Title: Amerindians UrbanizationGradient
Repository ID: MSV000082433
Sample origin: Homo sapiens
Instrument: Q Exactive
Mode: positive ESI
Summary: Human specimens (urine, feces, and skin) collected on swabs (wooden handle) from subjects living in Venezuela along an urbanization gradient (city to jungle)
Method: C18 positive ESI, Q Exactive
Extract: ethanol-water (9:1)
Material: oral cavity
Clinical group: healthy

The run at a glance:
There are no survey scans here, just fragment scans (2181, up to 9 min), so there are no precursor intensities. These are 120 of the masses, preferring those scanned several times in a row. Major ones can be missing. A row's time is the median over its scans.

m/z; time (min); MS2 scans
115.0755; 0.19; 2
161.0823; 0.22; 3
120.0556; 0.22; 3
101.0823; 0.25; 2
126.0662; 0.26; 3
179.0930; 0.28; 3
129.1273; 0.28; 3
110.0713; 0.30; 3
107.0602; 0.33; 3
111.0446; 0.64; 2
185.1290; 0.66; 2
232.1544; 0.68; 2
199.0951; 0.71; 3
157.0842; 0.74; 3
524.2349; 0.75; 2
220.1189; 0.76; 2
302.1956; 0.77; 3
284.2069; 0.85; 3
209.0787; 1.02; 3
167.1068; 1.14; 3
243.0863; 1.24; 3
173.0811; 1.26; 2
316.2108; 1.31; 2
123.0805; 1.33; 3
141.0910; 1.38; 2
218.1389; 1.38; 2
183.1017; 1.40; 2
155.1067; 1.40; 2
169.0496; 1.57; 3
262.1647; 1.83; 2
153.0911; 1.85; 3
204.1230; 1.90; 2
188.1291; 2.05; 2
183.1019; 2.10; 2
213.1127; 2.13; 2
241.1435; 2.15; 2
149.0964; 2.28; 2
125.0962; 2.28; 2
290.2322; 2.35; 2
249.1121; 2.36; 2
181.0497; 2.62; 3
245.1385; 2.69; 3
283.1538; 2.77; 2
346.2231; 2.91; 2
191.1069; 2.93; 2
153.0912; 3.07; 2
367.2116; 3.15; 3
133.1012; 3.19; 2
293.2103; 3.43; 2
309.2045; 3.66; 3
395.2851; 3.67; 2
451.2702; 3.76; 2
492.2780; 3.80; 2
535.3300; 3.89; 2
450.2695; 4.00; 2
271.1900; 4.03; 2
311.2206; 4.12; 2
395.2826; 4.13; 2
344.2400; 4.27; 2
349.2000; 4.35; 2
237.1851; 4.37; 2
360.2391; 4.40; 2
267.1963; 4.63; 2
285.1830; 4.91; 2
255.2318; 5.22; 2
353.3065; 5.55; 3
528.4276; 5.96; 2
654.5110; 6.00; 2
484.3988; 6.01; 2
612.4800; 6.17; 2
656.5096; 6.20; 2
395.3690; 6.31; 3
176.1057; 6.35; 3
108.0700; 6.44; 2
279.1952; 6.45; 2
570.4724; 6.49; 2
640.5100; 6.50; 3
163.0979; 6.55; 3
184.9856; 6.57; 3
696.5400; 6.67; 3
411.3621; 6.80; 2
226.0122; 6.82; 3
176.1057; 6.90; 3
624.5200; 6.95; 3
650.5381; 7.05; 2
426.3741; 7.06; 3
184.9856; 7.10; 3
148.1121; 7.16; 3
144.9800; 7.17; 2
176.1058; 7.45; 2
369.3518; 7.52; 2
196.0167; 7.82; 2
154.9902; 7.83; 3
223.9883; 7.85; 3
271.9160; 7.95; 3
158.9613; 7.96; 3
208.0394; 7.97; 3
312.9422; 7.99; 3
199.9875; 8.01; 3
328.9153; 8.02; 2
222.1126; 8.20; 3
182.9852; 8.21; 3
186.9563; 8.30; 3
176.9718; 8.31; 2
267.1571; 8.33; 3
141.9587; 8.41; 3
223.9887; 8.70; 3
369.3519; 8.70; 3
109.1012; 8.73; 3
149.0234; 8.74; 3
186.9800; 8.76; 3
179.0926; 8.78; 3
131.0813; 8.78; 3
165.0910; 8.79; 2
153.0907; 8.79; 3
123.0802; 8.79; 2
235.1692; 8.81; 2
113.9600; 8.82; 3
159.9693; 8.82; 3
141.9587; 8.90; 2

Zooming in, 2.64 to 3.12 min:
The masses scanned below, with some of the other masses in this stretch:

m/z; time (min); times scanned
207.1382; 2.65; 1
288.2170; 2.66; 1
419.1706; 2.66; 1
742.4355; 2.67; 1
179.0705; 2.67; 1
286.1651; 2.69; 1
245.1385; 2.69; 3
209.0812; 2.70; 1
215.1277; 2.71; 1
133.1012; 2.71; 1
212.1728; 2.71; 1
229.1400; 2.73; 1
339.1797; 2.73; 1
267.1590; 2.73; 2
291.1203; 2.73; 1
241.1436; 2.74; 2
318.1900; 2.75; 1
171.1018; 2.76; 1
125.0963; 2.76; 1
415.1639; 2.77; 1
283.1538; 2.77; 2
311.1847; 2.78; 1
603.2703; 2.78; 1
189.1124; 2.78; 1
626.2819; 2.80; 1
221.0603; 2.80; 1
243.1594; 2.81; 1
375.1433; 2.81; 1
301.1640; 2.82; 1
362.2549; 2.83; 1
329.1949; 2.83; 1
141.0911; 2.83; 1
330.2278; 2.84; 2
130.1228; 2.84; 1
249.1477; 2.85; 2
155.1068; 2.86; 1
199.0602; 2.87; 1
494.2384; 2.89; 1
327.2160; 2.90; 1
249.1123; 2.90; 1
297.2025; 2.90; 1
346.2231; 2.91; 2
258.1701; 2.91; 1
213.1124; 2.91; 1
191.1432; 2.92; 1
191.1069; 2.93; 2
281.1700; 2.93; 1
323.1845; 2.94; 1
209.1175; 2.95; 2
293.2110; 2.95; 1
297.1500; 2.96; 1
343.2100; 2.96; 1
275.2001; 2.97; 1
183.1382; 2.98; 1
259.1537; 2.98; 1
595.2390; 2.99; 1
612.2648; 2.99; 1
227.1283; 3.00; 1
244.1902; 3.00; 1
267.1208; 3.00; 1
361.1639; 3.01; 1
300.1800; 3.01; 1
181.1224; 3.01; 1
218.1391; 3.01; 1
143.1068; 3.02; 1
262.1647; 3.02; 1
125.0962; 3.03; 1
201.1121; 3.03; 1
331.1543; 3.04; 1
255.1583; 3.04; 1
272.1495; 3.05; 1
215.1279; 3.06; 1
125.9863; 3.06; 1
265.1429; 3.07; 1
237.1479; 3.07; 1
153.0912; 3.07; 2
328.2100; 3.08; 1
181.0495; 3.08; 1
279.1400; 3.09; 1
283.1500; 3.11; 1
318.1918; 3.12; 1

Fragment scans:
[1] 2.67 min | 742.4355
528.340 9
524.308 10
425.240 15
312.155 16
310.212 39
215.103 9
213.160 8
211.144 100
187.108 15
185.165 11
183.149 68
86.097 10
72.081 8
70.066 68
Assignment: Ion C34H60N7O11+, likely [M+H]+ of C34H59N7O11; structure open. Estimated probability 1.00.
Annotated peaks: 70.066 C4H8N+; 72.081 C4H10N+; 86.097 C5H12N+; 183.149 C10H19N2O+; 185.165 C10H21N2O+; 187.108 C8H15N2O3+; 211.144 C11H19N2O2+; 213.160 C11H21N2O2+; 310.212 C16H28N3O3+

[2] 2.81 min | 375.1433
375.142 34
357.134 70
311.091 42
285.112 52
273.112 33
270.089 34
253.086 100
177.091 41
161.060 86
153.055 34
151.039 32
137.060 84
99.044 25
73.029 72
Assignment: Formula only (level 4): ion C20H23O7+; adduct uncertain.
Annotated peaks: 73.029 C3H5O2+; 99.044 C5H7O2+; 137.060 C8H9O2+; 151.039 C8H7O3+; 153.055 C8H9O3+; 161.060 C10H9O2+; 177.091 C11H13O2+; 253.086 C16H13O3+; 270.089 C16H14O4+•; 273.112 C16H17O4+; 285.112 C17H17O4+; 311.091 C18H15O5+; 357.134 C20H21O6+; 375.142 precursor

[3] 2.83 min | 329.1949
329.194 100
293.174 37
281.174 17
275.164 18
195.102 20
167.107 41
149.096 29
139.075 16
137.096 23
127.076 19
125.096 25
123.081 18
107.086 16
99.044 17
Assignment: Ion C17H29O6+, likely [M+H]+ of C17H28O6; structure open. Estimated probability 0.80.
Annotated peaks: 99.044 C5H7O2+; 107.086 C8H11+; 127.076 C7H11O2+; 137.096 C9H13O+; 139.075 C8H11O2+; 149.096 C10H13O+; 167.107 C10H15O2+; 195.102 C11H15O3+; 275.164 C17H23O3+; 281.174 C16H25O4+; 293.174 C17H25O4+; 329.194 precursor

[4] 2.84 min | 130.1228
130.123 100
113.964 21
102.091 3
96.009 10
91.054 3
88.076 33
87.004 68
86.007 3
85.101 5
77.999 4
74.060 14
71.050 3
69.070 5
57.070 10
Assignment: Ion C7H16NO+, likely [M+H]+ of C7H15NO; structure open.

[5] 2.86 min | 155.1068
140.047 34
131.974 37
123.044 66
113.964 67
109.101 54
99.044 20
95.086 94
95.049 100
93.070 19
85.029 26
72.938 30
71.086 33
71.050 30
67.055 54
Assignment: Ion C9H15O2+, likely [M+H]+ of C9H14O2; structure open. Estimated probability 0.81.
Annotated peaks: 67.055 C5H7+; 71.050 C4H7O+; 71.086 C5H11+; 85.029 C4H5O2+; 93.070 C7H9+; 95.049 C6H7O+; 95.086 C7H11+; 99.044 C5H7O2+; 109.101 C8H13+

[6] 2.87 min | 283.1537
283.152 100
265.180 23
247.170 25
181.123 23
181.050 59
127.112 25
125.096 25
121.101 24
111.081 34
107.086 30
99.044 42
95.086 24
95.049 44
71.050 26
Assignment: Ion C15H23O5+, likely [M+H]+ of C15H22O5; structure open. Estimated probability 0.75.
Annotated peaks: 71.050 C4H7O+; 95.049 C6H7O+; 95.086 C7H11+; 99.044 C5H7O2+; 107.086 C8H11+; 111.081 C7H11O+; 127.112 C8H15O+; 181.050 C9H9O4+; 181.123 C11H17O2+; 283.152 precursor

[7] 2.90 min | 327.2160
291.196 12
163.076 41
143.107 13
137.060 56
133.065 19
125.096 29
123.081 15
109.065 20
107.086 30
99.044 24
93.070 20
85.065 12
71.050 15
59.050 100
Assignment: Ion C18H31O5+, likely [M+H]+ of C18H30O5; structure open. Estimated probability 0.83.
Annotated peaks: 59.050 C3H7O+; 71.050 C4H7O+; 85.065 C5H9O+; 93.070 C7H9+; 99.044 C5H7O2+; 107.086 C8H11+; 109.065 C7H9O+; 133.065 C9H9O+; 137.060 C8H9O2+; 143.107 C8H15O2+; 163.076 C10H11O2+; 291.196 C18H27O3+

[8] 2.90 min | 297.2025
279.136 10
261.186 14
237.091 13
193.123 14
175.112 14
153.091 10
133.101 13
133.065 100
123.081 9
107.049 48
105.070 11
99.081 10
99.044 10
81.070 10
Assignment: Low-mass fragments fit 81.070 C6H9+. No confident formula. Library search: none.

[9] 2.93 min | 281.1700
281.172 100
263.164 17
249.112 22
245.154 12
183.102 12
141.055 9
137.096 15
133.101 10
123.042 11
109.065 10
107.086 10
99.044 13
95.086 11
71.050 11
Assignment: Low-mass fragments fit 107.086 C8H11+, 95.086 C7H11+. No confident formula. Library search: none.

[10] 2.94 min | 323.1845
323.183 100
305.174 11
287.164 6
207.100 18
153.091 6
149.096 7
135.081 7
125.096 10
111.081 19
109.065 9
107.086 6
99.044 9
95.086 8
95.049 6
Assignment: Ion formula C18H27O5+; adduct and structure open. A better scan would help confirm this. Estimated probability 0.94.
Annotated peaks: 95.049 C6H7O+; 95.086 C7H11+; 99.044 C5H7O2+; 107.086 C8H11+; 109.065 C7H9O+; 111.081 C7H11O+; 135.081 C9H11O+; 149.096 C10H13O+; 153.091 C9H13O2+; 287.164 C18H23O3+; 305.174 C18H25O4+; 323.183 precursor

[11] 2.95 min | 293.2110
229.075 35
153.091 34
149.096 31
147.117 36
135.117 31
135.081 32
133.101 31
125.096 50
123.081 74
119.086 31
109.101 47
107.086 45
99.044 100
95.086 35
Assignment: Ion formula C18H29O3+; adduct and structure open. Estimated probability 1.00.
Annotated peaks: 95.086 C7H11+; 99.044 C5H7O2+; 107.086 C8H11+; 109.101 C8H13+; 119.086 C9H11+; 135.081 C9H11O+; 135.117 C10H15+; 147.117 C11H15+; 149.096 C10H13O+; 153.091 C9H13O2+

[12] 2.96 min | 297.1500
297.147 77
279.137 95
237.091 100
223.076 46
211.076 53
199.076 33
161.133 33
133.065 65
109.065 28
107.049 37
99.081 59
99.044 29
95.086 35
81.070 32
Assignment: Ion C19H21O3+, likely [M+H]+ of C19H20O3; structure open. Estimated probability 0.97.
Annotated peaks: 81.070 C6H9+; 95.086 C7H11+; 99.044 C5H7O2+; 99.081 C6H11O+; 107.049 C7H7O+; 109.065 C7H9O+; 133.065 C9H9O+; 161.133 C12H17+; 199.076 C13H11O2+; 211.076 C14H11O2+; 223.076 C15H11O2+; 237.091 C16H13O2+; 279.137 C19H19O2+; 297.147 precursor

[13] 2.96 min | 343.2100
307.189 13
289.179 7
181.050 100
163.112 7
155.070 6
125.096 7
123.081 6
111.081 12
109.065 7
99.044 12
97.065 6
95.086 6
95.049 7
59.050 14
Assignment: Ion C18H31O6+, likely [M+H]+ of C18H30O6; structure open. Estimated probability 0.79.
Annotated peaks: 59.050 C3H7O+; 95.049 C6H7O+; 95.086 C7H11+; 97.065 C6H9O+; 99.044 C5H7O2+; 109.065 C7H9O+; 111.081 C7H11O+; 155.070 C8H11O3+; 163.112 C11H15O+; 181.050 C9H9O4+; 289.179 C18H25O3+; 307.189 C18H27O4+

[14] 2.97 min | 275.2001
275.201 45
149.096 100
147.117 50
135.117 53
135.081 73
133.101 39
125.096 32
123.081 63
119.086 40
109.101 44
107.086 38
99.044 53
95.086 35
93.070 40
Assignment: Ion formula C18H27O2+; adduct and structure open. Estimated probability 1.00.
Annotated peaks: 93.070 C7H9+; 95.086 C7H11+; 99.044 C5H7O2+; 107.086 C8H11+; 109.101 C8H13+; 119.086 C9H11+; 135.081 C9H11O+; 135.117 C10H15+; 147.117 C11H15+; 149.096 C10H13O+; 275.201 precursor

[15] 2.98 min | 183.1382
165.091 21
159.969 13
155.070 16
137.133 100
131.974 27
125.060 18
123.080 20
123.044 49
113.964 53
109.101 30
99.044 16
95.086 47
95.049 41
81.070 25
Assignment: Ion C11H19O2+, likely [M+H]+ of C11H18O2; structure open. Estimated probability 0.95.
Annotated peaks: 81.070 C6H9+; 95.049 C6H7O+; 95.086 C7H11+; 99.044 C5H7O2+; 109.101 C8H13+; 125.060 C7H9O2+; 137.133 C10H17+

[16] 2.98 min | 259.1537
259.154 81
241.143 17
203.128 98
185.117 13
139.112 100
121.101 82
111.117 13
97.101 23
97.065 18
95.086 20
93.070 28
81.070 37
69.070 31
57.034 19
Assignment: Ion C13H23O5+, likely [M+H]+ of C13H22O5; structure open. Estimated probability 0.77.
Annotated peaks: 57.034 C3H5O+; 69.070 C5H9+; 81.070 C6H9+; 93.070 C7H9+; 95.086 C7H11+; 97.065 C6H9O+; 97.101 C7H13+; 111.117 C8H15+; 139.112 C9H15O+; 185.117 C10H17O3+; 203.128 C10H19O4+; 241.143 C13H21O4+; 259.154 precursor
Ranked candidates for C13H22O5 [M+H]+: 0.09 10-(oxiran-2-ylmethoxy)-10-oxodecanoic acid, O=C(O)CCCCCCCCC(=O)OCC1CO1; 0.03 O=C1CCCCCCCCC(=O)OCC(O)CO1 (in silico); 0.88 other

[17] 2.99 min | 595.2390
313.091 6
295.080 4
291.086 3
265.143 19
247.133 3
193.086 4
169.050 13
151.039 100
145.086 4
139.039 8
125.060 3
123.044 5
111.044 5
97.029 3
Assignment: Ion formula probably C29H39O13+. Estimated probability 0.81.
Annotated peaks: 111.044 C6H7O2+; 123.044 C7H7O2+; 139.039 C7H7O3+; 145.086 C7H13O3+; 151.039 C8H7O3+; 169.050 C8H9O4+; 265.143 C15H21O4+; 313.091 C14H17O8+

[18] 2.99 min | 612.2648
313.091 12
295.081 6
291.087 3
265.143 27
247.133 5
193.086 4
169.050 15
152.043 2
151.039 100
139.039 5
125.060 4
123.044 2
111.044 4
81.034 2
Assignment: Ion C29H42NO13+, likely [M+NH4]+ of C29H38O13; structure open. Estimated probability 0.97.
Annotated peaks: 139.039 C7H7O3+; 151.039 C8H7O3+; 169.050 C8H9O4+; 193.086 C11H13O3+; 247.133 C15H19O3+; 265.143 C15H21O4+; 295.081 C14H15O7+; 313.091 C14H17O8+
Ranked candidates for C29H38O13 [M+NH4]+: 0.44 COc1cc(C(=O)OCC2OC(OC3CC4(C)COC(C)(C3)C4(O)C=CC(C)=CC(=O)O)C(O)C(O)C2O)ccc1O; 0.56 other

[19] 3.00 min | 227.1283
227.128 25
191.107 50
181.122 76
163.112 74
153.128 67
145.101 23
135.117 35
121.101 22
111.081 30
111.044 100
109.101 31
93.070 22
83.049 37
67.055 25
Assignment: Ion formula C12H19O4+; adduct and structure open. Possibly formed in the source. Estimated probability 1.00.
Annotated peaks: 67.055 C5H7+; 83.049 C5H7O+; 93.070 C7H9+; 109.101 C8H13+; 111.044 C6H7O2+; 111.081 C7H11O+; 135.117 C10H15+; 145.101 C11H13+; 153.128 C10H17O+; 163.112 C11H15O+; 181.122 C11H17O2+; 191.107 C12H15O2+; 227.128 precursor

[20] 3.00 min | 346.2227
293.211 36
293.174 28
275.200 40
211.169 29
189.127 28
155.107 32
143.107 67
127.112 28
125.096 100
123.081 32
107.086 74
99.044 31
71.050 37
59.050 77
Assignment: Comes out with scan 3, and together they fit one molecule, C17H28O6, as [M+H]+ there and [M+NH4]+ here. So this ion is probably C17H32NO6+.
Annotated peaks: 59.050 C3H7O+; 71.050 C4H7O+; 99.044 C5H7O2+; 107.086 C8H11+; 127.112 C8H15O+; 143.107 C8H15O2+; 155.107 C9H15O2+; 189.127 C13H17O+; 211.169 C13H23O2+; 293.174 C17H25O4+

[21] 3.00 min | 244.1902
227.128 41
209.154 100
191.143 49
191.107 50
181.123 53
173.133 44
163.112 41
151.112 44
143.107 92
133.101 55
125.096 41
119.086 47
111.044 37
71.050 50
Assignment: Ion C13H26NO3+, likely [M+NH4]+ of C13H22O3; structure open. Estimated probability 0.94.
Annotated peaks: 71.050 C4H7O+; 111.044 C6H7O2+; 119.086 C9H11+; 143.107 C8H15O2+; 151.112 C10H15O+; 163.112 C11H15O+; 173.133 C13H17+; 181.123 C11H17O2+; 191.143 C13H19O+; 209.154 C13H21O2+

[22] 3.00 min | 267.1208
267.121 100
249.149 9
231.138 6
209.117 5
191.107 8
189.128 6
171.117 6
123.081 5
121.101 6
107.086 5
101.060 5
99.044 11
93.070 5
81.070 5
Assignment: Ion C12H20NaO5+, likely [M+Na]+ of C12H20O5; structure open. Estimated probability 0.86.
Annotated peaks: 81.070 C6H9+; 93.070 C7H9+; 99.044 C5H7O2+; 101.060 C5H9O2+; 107.086 C8H11+; 191.107 C12H15O2+; 209.117 C12H17O3+; 267.121 precursor

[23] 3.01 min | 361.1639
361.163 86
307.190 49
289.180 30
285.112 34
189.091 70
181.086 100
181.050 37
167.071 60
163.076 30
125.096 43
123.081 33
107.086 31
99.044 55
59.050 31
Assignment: Ion formula C20H25O6+; adduct and structure open. Estimated probability 1.00.
Annotated peaks: 59.050 C3H7O+; 99.044 C5H7O2+; 107.086 C8H11+; 163.076 C10H11O2+; 167.071 C9H11O3+; 181.050 C9H9O4+; 181.086 C10H13O3+; 189.091 C12H13O2+; 285.112 C17H17O4+; 289.180 C18H25O3+; 361.163 precursor

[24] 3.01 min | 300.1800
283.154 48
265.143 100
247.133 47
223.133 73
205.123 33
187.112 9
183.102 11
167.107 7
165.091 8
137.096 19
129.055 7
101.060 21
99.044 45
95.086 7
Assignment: Ion C15H26NO5+, likely [M+NH4]+ of C15H22O5; structure open. Estimated probability 0.97.
Annotated peaks: 95.086 C7H11+; 99.044 C5H7O2+; 101.060 C5H9O2+; 129.055 C6H9O3+; 137.096 C9H13O+; 165.091 C10H13O2+; 167.107 C10H15O2+; 183.102 C10H15O3+; 187.112 C13H15O+; 205.123 C13H17O2+; 223.133 C13H19O3+; 247.133 C15H19O3+; 265.143 C15H21O4+; 283.154 C15H23O5+

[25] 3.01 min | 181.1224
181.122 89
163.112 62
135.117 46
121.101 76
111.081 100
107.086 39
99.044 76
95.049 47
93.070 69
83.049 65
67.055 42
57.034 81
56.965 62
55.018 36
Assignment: Ion formula C11H17O2+; adduct and structure open. Estimated probability 1.00.
Annotated peaks: 55.018 C3H3O+; 57.034 C3H5O+; 67.055 C5H7+; 83.049 C5H7O+; 93.070 C7H9+; 95.049 C6H7O+; 99.044 C5H7O2+; 107.086 C8H11+; 111.081 C7H11O+; 135.117 C10H15+; 163.112 C11H15O+; 181.122 precursor

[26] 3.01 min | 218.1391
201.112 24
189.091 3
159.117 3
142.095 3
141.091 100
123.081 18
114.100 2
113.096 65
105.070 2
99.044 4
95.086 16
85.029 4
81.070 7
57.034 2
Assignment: Ion C10H20NO4+, likely [M+NH4]+ of C10H16O4; structure open. Estimated probability 0.99.
Annotated peaks: 81.070 C6H9+; 85.029 C4H5O2+; 95.086 C7H11+; 99.044 C5H7O2+; 113.096 C7H13O+; 141.091 C8H13O2+; 201.112 C10H17O4+

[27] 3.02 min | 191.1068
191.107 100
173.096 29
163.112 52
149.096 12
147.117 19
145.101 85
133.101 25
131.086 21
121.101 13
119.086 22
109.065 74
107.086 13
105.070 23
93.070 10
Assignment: Ion formula C12H15O2+; adduct and structure open. Estimated probability 1.00.
Annotated peaks: 93.070 C7H9+; 105.070 C8H9+; 107.086 C8H11+; 109.065 C7H9O+; 119.086 C9H11+; 131.086 C10H11+; 145.101 C11H13+; 147.117 C11H15+; 149.096 C10H13O+; 163.112 C11H15O+; 173.096 C12H13O+; 191.107 precursor

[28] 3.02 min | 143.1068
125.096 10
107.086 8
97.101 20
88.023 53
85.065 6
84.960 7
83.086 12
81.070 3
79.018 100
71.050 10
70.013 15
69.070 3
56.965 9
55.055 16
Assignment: Ion C8H15O2+, likely [M+H]+ of C8H14O2; structure open. Some main peaks are unassigned, so the spectrum may be mixed.

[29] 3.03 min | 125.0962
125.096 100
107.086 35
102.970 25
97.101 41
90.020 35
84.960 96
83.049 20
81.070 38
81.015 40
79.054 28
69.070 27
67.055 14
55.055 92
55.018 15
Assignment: Ion formula C8H13O+; adduct and structure open. Estimated probability 1.00.
Annotated peaks: 55.018 C3H3O+; 55.055 C4H7+; 67.055 C5H7+; 69.070 C5H9+; 79.054 C6H7+; 81.070 C6H9+; 83.049 C5H7O+; 97.101 C7H13+; 107.086 C8H11+

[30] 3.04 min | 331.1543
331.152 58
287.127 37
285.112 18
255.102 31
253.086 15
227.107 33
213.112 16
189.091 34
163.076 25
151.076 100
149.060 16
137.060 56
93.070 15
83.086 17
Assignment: Ion C19H23O5+, likely [M+H]+ of C19H22O5; structure open. Estimated probability 0.89.
Annotated peaks: 83.086 C6H11+; 93.070 C7H9+; 137.060 C8H9O2+; 149.060 C9H9O2+; 151.076 C9H11O2+; 163.076 C10H11O2+; 189.091 C12H13O2+; 213.112 C11H17O4+; 227.107 C15H15O2+; 253.086 C16H13O3+; 255.102 C16H15O3+; 285.112 C17H17O4+; 287.127 C17H19O4+; 331.152 precursor

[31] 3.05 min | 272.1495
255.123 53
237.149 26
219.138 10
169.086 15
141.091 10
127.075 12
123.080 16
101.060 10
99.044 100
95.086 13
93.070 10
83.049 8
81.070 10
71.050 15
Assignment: Ion formula probably C13H22NO5+. Estimated probability 0.63.
Annotated peaks: 71.050 C4H7O+; 81.070 C6H9+; 83.049 C5H7O+; 93.070 C7H9+; 95.086 C7H11+; 99.044 C5H7O2+; 101.060 C5H9O2+; 127.075 C7H11O2+; 141.091 C8H13O2+; 169.086 C9H13O3+; 255.123 C13H19O5+

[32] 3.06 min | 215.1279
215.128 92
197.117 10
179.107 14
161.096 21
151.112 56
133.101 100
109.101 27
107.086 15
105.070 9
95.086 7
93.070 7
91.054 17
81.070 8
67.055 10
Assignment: A weak lead: FA 11:2;O2, C11H18O4, [M+H]+. Estimated probability 0.61.
Annotated peaks: 67.055 C5H7+; 81.070 C6H9+; 91.054 C7H7+; 93.070 C7H9+; 95.086 C7H11+; 105.070 C8H9+; 107.086 C8H11+; 109.101 C8H13+; 151.112 C10H15O+; 161.096 C11H13O+; 179.107 C11H15O2+; 197.117 C11H17O3+; 215.128 precursor

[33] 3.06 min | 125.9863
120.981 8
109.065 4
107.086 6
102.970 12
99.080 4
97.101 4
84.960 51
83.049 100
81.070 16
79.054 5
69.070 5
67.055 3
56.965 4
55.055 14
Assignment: No confident formula. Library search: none.

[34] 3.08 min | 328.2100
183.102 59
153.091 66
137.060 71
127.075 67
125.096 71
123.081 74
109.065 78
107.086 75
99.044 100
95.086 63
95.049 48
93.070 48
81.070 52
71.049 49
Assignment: Ion formula probably C17H30NO5+. This ion alone may not settle the call. Estimated probability 0.89.
Annotated peaks: 71.049 C4H7O+; 81.070 C6H9+; 93.070 C7H9+; 95.049 C6H7O+; 95.086 C7H11+; 99.044 C5H7O2+; 107.086 C8H11+; 109.065 C7H9O+; 127.075 C7H11O2+; 137.060 C8H9O2+; 153.091 C9H13O2+; 183.102 C10H15O3+

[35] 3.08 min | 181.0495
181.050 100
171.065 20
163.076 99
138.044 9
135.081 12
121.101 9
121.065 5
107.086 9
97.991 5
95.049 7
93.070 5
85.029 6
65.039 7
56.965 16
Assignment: Ion formula C9H9O4+; adduct and structure open. Some main peaks are unassigned, so the spectrum may be mixed.

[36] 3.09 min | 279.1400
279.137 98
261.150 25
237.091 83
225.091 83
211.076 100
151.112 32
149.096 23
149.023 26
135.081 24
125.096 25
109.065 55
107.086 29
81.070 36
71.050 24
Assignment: Ion C19H19O2+, likely [M+H]+ of C19H18O2; structure open. A better scan would help confirm this. Estimated probability 0.73.
Annotated peaks: 71.050 C4H7O+; 81.070 C6H9+; 107.086 C8H11+; 109.065 C7H9O+; 135.081 C9H11O+; 149.096 C10H13O+; 211.076 C14H11O2+; 225.091 C15H13O2+; 237.091 C16H13O2+; 279.137 precursor
Ranked candidates for C19H18O2 [M+H]+: 0.30 Oc1ccc2cc1Oc1ccc(cc1)CCC=CC=CC2; 0.70 other

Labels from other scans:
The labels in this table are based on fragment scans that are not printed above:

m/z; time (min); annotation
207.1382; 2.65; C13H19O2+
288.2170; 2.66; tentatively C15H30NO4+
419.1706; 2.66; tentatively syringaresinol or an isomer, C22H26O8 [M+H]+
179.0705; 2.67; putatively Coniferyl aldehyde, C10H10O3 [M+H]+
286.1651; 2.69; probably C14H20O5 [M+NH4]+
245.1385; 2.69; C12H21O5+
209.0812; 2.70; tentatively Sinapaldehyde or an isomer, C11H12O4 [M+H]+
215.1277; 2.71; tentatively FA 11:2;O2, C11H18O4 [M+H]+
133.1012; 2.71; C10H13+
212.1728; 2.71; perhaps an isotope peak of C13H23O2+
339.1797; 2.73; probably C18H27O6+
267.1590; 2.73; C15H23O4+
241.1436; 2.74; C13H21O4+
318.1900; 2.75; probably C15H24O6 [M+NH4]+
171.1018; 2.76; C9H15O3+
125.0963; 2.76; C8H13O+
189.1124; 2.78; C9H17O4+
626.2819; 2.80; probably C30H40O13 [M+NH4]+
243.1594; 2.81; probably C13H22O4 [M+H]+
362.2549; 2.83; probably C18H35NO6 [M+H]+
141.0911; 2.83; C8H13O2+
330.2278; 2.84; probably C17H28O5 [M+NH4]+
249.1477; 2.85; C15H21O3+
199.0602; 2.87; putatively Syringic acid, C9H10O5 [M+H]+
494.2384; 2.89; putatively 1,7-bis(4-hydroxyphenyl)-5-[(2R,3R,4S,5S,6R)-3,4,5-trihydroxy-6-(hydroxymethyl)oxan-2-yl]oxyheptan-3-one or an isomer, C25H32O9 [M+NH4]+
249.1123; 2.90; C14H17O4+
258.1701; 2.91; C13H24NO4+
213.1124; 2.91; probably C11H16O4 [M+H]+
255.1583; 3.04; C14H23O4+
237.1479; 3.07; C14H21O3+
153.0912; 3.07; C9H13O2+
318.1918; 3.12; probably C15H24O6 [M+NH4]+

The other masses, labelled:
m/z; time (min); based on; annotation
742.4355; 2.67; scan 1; probably C34H59N7O11 [M+H]+
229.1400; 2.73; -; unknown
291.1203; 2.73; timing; probably [M+Na]+ of the molecule that gives 286.1651 (C14H20O5)
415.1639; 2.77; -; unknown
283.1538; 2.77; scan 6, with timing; probably [M+H-H2O]+ of the molecule that gives 318.1900 (C15H24O6)
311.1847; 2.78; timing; probably [M+H-H2O]+ of the molecule that gives 329.1949 (C17H28O6)
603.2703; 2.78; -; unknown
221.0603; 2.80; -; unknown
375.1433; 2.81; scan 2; C20H23O7+
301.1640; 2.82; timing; probably [M+H]+ of the molecule that gives 318.1900 (C15H24O6)
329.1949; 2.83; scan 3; probably C17H28O6 [M+H]+
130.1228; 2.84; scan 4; probably C7H15NO [M+H]+
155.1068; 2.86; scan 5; probably C9H14O2 [M+H]+
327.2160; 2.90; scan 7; probably C18H30O5 [M+H]+
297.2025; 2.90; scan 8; unknown
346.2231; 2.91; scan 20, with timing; probably [M+NH4]+ of the molecule that gives 329.1949 (C17H28O6)
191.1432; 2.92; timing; probably [M+H-2H2O]+ of the molecule that gives 244.1902 (C13H22O3)
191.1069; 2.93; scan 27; C12H15O2+
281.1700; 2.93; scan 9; unknown
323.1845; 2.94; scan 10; probably C18H27O5+
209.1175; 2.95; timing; probably [M+H-2H2O]+ of the molecule that gives 267.1208 (C12H20O5)
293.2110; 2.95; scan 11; C18H29O3+
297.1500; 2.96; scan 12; probably C19H20O3 [M+H]+
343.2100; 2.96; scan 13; probably C18H30O6 [M+H]+
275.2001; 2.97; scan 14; C18H27O2+
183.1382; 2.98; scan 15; probably C11H18O2 [M+H]+
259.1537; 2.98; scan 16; probably C13H22O5 [M+H]+
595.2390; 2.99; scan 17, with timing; probably [M+H]+ of the molecule that gives 612.2648 (C29H38O13)
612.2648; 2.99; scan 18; probably C29H38O13 [M+NH4]+
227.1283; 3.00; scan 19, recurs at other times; C12H19O4+ (perhaps background, or a peak's tail)
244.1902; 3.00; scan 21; probably C13H22O3 [M+NH4]+
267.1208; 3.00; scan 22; probably C12H20O5 [M+Na]+
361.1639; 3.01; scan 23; C20H25O6+
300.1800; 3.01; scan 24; probably C15H22O5 [M+NH4]+
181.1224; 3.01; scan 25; C11H17O2+
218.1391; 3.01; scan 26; probably C10H16O4 [M+NH4]+
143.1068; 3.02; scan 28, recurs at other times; probably C8H14O2 [M+H]+ (the spectrum may be mixed) (perhaps background, or a peak's tail)
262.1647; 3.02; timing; probably [M+NH4]+ of the molecule that gives 267.1208 (C12H20O5)
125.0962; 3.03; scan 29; C8H13O+
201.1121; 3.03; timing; probably [M+H]+ of the molecule that gives 218.1391 (C10H16O4)
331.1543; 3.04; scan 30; probably C19H22O5 [M+H]+
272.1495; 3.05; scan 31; tentatively C13H22NO5+
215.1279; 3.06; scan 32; tentatively FA 11:2;O2, C11H18O4 [M+H]+
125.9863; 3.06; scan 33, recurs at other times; unknown (perhaps background, or a peak's tail)
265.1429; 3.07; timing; probably [M+H-H2O]+ of the molecule that gives 300.1800 (C15H22O5)
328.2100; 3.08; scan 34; tentatively C17H30NO5+
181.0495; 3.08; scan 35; probably C9H9O4+ (the spectrum may be mixed)
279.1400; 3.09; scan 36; probably C19H18O2 [M+H]+
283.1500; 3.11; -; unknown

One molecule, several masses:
- At 2.69 min, 2 masses probably come from one molecule, C14H20O5: 286.1651 [M+NH4]+ and 291.1203 [M+Na]+.
- At 2.75 min, 3 masses probably come from one molecule, C15H24O6: 318.1900 [M+NH4]+, 301.1640 [M+H]+ and 283.1538 [M+H-H2O]+.
- At 2.83 min, 3 masses probably come from one molecule, C17H28O6: 329.1949 [M+H]+, 346.2231 [M+NH4]+ and 311.1847 [M+H-H2O]+.
- At 2.99 min, 2 masses probably come from one molecule, C29H38O13: 612.2648 [M+NH4]+ and 595.2390 [M+H]+.
- At 3.00 min, 2 masses probably come from one molecule, C13H22O3: 244.1902 [M+NH4]+ and 191.1432 [M+H-2H2O]+.
- At 3.00 min, 3 masses probably come from one molecule, C12H20O5: 267.1208 [M+Na]+, 262.1647 [M+NH4]+ and 209.1175 [M+H-2H2O]+.
- At 3.01 min, 2 masses probably come from one molecule, C15H22O5: 300.1800 [M+NH4]+ and 265.1429 [M+H-H2O]+.
- At 3.01 min, 2 masses probably come from one molecule, C10H16O4: 218.1391 [M+NH4]+ and 201.1121 [M+H]+.